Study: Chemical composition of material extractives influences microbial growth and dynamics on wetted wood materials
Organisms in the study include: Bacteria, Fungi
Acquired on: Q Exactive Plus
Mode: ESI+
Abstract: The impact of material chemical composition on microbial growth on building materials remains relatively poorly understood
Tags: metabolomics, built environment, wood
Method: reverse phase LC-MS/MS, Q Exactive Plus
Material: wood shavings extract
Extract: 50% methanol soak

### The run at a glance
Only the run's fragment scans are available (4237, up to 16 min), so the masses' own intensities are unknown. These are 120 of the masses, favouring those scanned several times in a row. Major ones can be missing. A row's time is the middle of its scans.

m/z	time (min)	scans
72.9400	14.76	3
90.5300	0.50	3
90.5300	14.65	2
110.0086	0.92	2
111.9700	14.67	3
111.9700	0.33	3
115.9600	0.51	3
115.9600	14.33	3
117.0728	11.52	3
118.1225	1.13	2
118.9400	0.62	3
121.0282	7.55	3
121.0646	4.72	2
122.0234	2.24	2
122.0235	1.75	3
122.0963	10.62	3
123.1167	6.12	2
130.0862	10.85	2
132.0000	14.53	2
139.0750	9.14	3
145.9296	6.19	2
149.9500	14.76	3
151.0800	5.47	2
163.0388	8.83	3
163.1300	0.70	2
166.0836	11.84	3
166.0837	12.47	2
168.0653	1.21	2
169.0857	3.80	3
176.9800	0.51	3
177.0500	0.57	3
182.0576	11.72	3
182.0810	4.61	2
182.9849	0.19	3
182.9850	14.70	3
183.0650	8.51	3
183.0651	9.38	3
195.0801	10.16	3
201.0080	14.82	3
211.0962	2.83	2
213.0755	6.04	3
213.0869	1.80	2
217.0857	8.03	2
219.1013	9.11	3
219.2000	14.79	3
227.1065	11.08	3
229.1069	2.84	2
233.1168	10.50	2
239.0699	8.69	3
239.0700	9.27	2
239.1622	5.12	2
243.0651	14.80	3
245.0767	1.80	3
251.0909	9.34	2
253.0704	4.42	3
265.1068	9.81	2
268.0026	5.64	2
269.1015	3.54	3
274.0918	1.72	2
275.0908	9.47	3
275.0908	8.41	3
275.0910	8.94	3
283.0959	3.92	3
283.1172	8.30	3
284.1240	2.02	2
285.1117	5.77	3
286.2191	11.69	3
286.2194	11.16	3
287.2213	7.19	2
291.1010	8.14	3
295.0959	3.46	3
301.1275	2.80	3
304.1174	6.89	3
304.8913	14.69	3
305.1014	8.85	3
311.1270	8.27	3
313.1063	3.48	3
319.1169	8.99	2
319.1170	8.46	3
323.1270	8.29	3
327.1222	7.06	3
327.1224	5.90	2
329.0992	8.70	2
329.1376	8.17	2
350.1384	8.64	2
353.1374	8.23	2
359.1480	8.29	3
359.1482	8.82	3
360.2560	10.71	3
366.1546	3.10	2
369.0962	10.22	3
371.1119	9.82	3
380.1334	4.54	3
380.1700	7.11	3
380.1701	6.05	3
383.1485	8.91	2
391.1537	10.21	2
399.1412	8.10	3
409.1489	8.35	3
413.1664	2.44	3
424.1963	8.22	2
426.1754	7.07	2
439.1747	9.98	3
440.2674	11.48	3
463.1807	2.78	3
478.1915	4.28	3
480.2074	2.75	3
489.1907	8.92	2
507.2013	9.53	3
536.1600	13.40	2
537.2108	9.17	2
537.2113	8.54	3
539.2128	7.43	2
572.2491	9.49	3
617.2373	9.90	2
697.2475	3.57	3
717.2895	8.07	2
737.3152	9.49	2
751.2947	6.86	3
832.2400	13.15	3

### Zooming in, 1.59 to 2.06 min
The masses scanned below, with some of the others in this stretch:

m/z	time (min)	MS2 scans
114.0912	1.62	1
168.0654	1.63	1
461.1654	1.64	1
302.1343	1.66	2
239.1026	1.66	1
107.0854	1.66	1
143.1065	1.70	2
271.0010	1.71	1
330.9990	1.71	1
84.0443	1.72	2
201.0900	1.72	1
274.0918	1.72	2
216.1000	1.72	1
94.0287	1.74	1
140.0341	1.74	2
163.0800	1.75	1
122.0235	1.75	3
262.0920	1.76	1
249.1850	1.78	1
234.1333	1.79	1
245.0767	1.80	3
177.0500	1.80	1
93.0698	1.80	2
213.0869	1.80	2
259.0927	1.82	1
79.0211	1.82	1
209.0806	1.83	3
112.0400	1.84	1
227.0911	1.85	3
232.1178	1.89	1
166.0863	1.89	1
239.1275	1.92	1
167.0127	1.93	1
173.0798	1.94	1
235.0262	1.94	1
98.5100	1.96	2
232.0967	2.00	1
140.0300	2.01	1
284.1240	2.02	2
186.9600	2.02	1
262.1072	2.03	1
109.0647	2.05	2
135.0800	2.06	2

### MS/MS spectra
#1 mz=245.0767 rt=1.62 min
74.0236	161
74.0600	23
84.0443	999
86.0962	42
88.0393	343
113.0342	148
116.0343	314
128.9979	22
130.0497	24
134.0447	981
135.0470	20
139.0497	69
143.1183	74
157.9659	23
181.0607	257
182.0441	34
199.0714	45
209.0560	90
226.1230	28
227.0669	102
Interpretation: The ion is C9H13N2O6+. Confidence 1.00.
Peak assignments: 74.0236 C2H4NO2+; 84.0443 C4H6NO+; 88.0393 C3H6NO2+; 113.0342 C4H5N2O2+; 116.0343 C4H6NO3+; 134.0447 C4H8NO4+; 139.0497 C6H7N2O2+; 181.0607 C8H9N2O3+ (CH2O2 + H2O lost); 199.0714 C8H11N2O4+ (CH2O2 lost); 209.0560 C9H9N2O4+ (2 H2O lost); 227.0669 C9H11N2O5+ (H2O lost)

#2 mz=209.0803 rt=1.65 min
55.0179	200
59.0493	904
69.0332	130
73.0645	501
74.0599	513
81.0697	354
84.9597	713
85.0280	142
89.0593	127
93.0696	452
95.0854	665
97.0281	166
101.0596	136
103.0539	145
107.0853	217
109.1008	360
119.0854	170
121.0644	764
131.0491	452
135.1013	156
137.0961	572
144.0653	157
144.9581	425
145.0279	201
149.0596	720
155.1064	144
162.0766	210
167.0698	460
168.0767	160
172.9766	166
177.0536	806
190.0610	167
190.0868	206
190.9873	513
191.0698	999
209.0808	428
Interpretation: The ion is C11H13O4+. Confidence 1.00.
Peak assignments: 55.0179 C3H3O+; 59.0493 C3H7O+; 69.0332 C4H5O+; 73.0645 C4H9O+; 81.0697 C6H9+; 85.0280 C4H5O2+; 89.0593 C4H9O2+; 93.0696 C7H9+; 95.0854 C7H11+; 97.0281 C5H5O2+; 101.0596 C5H9O2+; 103.0539 C8H7+; 107.0853 C8H11+; 109.1008 C8H13+ (C3O4 lost); 119.0854 C9H11+ (C2H2O4 lost); 121.0644 C8H9O+ (C3H4O3 lost); 131.0491 C9H7O+ (C2H6O3 lost); 137.0961 C9H13O+ (C2O3 lost); 145.0279 C9H5O2+; 149.0596 C9H9O2+ (C2H4O2 lost); 167.0698 C9H11O3+ (C2H2O lost); 177.0536 C10H9O3+ (CH4O lost); 191.0698 C11H11O3+ (H2O lost); 209.0808 C11H13O4+ (precursor)
Ranked candidates for C11H12O4 [M+H]+: 0.45 Sinapaldehyde, COc1cc(C=CC=O)cc(OC)c1O; 0.55 something else

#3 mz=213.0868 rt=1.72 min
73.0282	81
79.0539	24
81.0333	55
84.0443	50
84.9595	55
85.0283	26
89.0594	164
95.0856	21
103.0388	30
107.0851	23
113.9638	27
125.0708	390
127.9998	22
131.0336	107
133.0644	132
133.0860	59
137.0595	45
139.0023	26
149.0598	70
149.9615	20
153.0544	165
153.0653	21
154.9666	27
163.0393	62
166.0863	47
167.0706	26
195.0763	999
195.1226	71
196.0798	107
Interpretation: Ion C9H13N2O4+, likely [M+H]+ of C9H12N2O4; structure open. Confidence 0.85.
Peak assignments: 73.0282 C3H5O2+; 81.0333 C5H5O+; 84.0443 C4H6NO+; 89.0594 C4H9O2+; 125.0708 C6H9N2O+ (C3H4O3 lost); 131.0336 C5H7O4+ (C4H6N2 lost); 137.0595 C8H9O2+ (CH4N2O2 lost); 153.0544 C8H9O3+ (CH4N2O lost); 195.0763 C9H11N2O3+ (H2O lost)

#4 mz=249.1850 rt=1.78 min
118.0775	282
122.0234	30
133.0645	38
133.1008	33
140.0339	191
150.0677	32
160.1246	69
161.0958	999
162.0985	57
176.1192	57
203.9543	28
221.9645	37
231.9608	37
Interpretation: The ion is C16H25O2+. Possibly formed in the source. Confidence 0.98.
Peak assignments: 161.0958 C11H13O+ (C5H12O lost)

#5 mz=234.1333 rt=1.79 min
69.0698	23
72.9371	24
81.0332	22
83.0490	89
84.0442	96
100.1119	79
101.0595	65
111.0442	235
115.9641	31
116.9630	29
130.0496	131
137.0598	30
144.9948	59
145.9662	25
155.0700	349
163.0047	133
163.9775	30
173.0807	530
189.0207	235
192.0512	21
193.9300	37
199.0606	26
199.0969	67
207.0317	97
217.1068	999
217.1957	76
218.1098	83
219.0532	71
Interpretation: The ion is C10H20NO5+. Confidence 1.00.
Peak assignments: 83.0490 C5H7O+; 101.0595 C5H9O2+; 111.0442 C6H7O2+; 155.0700 C8H11O3+; 173.0807 C8H13O4+ (C2H7NO lost); 199.0969 C10H15O4+ (H2O + NH3 lost); 217.1068 C10H17O5+ (NH3 lost)

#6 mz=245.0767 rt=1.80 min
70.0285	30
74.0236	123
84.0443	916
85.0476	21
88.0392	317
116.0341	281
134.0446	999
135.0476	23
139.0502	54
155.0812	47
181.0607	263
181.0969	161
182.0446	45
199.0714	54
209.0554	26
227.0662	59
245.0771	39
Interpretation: The ion is C9H13N2O6+. Confidence 1.00.
Peak assignments: 74.0236 C2H4NO2+; 84.0443 C4H6NO+; 88.0392 C3H6NO2+; 116.0341 C4H6NO3+; 134.0446 C4H8NO4+; 139.0502 C6H7N2O2+; 155.0812 C7H11N2O2+ (C2H2O4 lost); 181.0607 C8H9N2O3+ (CH2O2 + H2O lost); 182.0446 C8H8NO4+ (CH5NO2 lost); 199.0714 C8H11N2O4+ (CH2O2 lost); 227.0662 C9H11N2O5+ (H2O lost); 245.0771 C9H13N2O6+ (precursor)

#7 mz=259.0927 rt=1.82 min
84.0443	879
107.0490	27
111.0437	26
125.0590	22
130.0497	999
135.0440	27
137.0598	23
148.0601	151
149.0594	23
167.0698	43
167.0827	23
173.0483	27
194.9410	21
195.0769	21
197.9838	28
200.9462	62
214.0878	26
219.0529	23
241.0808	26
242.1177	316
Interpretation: The ion is C10H15N2O6+. Confidence 1.00. Likely class: Carboxylic acids and derivatives.
Peak assignments: 84.0443 C4H6NO+; 130.0497 C5H8NO3+; 148.0601 C5H10NO4+; 167.0698 C9H11O3+ (CH4N2O3 lost)

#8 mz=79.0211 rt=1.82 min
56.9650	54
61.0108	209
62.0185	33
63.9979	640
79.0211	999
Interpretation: Likely Dimethyl sulfoxide, C[S+](C)[O-] or a close isomer (C2H6OS, [M+H]+). Confidence 0.87.
Peak assignments: 61.0108 C2H5S+ (H2O lost); 79.0211 C2H7OS+ (precursor)
Ranked candidates for C2H6OS [M+H]+: 0.45 Dimethyl sulfoxide, C[S+](C)[O-]; 0.55 something else

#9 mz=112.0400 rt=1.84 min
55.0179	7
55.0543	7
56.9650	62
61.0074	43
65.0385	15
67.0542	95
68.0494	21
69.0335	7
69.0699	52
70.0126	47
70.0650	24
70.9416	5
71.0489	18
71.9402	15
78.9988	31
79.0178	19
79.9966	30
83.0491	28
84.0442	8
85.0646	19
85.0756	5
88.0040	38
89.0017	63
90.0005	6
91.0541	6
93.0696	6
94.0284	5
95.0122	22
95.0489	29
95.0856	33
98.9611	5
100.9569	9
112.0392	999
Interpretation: Ion C5H6NO2+, likely [M+H]+ of C5H5NO2; structure open.

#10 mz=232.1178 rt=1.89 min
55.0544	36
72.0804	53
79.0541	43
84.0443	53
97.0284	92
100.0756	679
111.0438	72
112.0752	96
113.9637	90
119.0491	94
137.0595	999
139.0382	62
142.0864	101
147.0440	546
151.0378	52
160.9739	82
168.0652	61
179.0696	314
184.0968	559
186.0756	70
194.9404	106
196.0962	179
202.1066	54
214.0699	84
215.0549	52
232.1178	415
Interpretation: Ion C10H18NO5+, likely [M+H]+ of C10H17NO5; structure open. Confidence 0.73.
Peak assignments: 72.0804 C4H10N+; 79.0541 C6H7+; 84.0443 C4H6NO+; 97.0284 C5H5O2+; 100.0756 C5H10NO+; 111.0438 C6H7O2+; 112.0752 C6H10NO+; 119.0491 C8H7O+; 137.0595 C8H9O2+; 139.0382 C7H7O3+; 142.0864 C7H12NO2+ (C3H6O3 lost); 147.0440 C9H7O2+; 151.0378 C8H7O3+; 168.0652 C8H10NO3+; 179.0696 C10H11O3+ (2 H2O + NH3 lost); 184.0968 C9H14NO3+ (CH4O2 lost); 186.0756 C8H12NO4+ (C2H6O lost); 196.0962 C10H14NO3+ (2 H2O lost); 202.1066 C9H16NO4+ (CH2O lost); 232.1178 C10H18NO5+ (precursor)

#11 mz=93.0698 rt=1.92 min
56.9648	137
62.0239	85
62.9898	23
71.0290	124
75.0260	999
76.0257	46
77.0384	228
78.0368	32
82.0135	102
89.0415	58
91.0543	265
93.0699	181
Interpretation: The ion is C7H9+. Some main peaks are unassigned, so the spectrum may be mixed.

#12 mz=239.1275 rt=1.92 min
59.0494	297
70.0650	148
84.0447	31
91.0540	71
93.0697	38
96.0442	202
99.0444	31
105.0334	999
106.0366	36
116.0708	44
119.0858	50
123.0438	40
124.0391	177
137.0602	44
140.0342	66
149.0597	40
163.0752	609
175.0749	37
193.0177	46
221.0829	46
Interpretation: Small ions: 91.0540 C7H7+, 70.0650 C4H8N+, 59.0494 C3H7O+.

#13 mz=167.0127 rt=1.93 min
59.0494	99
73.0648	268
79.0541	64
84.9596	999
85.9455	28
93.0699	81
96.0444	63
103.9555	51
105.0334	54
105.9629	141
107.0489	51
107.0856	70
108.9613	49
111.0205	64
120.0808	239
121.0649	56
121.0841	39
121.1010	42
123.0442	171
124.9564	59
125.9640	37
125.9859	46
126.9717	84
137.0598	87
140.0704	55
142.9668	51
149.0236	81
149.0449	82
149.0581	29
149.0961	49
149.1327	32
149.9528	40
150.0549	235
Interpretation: Small ions: 59.0494 C3H7O+.

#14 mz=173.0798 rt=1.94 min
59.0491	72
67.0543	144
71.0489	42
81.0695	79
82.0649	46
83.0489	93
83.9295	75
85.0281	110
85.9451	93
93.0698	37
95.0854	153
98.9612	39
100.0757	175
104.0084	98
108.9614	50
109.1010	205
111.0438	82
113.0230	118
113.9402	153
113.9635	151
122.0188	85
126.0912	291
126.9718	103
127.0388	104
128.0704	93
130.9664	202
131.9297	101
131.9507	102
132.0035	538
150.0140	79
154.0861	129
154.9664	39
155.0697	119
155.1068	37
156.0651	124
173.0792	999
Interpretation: Ion formula probably C8H13O4+. A better scan would help confirm this.

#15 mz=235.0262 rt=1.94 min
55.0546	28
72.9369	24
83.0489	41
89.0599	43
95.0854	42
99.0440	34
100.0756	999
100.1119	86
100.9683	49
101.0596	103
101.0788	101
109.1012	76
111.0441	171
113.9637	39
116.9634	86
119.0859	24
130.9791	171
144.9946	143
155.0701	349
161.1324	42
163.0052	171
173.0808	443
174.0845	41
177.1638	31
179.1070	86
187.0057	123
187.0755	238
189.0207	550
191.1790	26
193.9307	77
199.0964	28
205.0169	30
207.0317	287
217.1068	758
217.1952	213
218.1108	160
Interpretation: Reads as iron adduct ion (FeC7H15O5+). A better scan would help confirm this. Confidence 0.76.

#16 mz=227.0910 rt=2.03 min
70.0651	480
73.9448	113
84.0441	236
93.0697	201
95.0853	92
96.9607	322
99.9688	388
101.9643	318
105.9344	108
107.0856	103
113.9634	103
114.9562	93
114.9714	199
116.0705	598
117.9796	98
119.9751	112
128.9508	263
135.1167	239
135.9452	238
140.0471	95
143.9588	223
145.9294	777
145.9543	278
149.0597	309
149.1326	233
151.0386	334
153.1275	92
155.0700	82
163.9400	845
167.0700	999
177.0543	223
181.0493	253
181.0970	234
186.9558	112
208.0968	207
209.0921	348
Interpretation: Losses from the precursor: C2H6O to 181.0493, C2H4O2 to 167.0700. Small ions: 116.0705 C5H10NO2+, 107.0856 C8H11+, 95.0853 C7H11+, 93.0697 C7H9+, 84.0441 C4H6NO+, 70.0651 C4H8N+.

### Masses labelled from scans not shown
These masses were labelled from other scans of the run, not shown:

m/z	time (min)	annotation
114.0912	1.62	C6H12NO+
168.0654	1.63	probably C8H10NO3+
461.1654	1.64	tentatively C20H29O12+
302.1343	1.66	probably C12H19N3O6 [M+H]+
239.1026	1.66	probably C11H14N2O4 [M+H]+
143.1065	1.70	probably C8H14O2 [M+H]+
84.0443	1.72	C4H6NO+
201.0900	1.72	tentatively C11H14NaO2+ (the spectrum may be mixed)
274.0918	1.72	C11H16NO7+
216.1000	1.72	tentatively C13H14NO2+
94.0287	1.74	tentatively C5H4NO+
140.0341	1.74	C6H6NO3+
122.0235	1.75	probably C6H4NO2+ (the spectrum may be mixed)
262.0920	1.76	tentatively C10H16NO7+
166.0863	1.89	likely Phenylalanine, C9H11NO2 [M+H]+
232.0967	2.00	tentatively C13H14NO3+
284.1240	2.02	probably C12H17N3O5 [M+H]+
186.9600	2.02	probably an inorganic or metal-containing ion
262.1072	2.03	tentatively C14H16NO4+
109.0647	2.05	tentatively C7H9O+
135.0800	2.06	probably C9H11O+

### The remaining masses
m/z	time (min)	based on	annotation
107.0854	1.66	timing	probably [M+H-2H2O]+ of the molecule that gives 143.1065 (C8H14O2)
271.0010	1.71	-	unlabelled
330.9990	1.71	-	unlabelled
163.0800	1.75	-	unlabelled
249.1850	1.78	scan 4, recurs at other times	C16H25O2+ (perhaps background, or a peak's tail)
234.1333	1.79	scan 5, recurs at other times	C10H20NO5+ (perhaps background, or a peak's tail)
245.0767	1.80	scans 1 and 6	C9H13N2O6+
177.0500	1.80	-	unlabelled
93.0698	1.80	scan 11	probably C7H9+ (the spectrum may be mixed)
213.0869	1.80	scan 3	probably C9H12N2O4 [M+H]+
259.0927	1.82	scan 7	C10H15N2O6+
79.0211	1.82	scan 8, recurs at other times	likely Dimethyl sulfoxide or an isomer, C2H6OS [M+H]+, usually a lab contaminant (perhaps background, or a peak's tail)
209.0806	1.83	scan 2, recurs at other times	C11H13O4+ (perhaps background, or a peak's tail)
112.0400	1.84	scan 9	probably C5H5NO2 [M+H]+
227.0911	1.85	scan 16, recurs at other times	unlabelled (perhaps background, or a peak's tail)
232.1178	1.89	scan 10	probably C10H17NO5 [M+H]+
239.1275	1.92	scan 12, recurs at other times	unlabelled (perhaps background, or a peak's tail)
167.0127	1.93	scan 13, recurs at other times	unlabelled (perhaps background, or a peak's tail)
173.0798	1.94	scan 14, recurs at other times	tentatively C8H13O4+ (perhaps background, or a peak's tail)
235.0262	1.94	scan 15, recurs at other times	probably an iron adduct ion (perhaps background, or a peak's tail)
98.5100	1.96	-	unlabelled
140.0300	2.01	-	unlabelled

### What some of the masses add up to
- At 1.70 min, 2 masses probably come from one molecule, C8H14O2: 143.1065 [M+H]+ and 107.0854 [M+H-2H2O]+.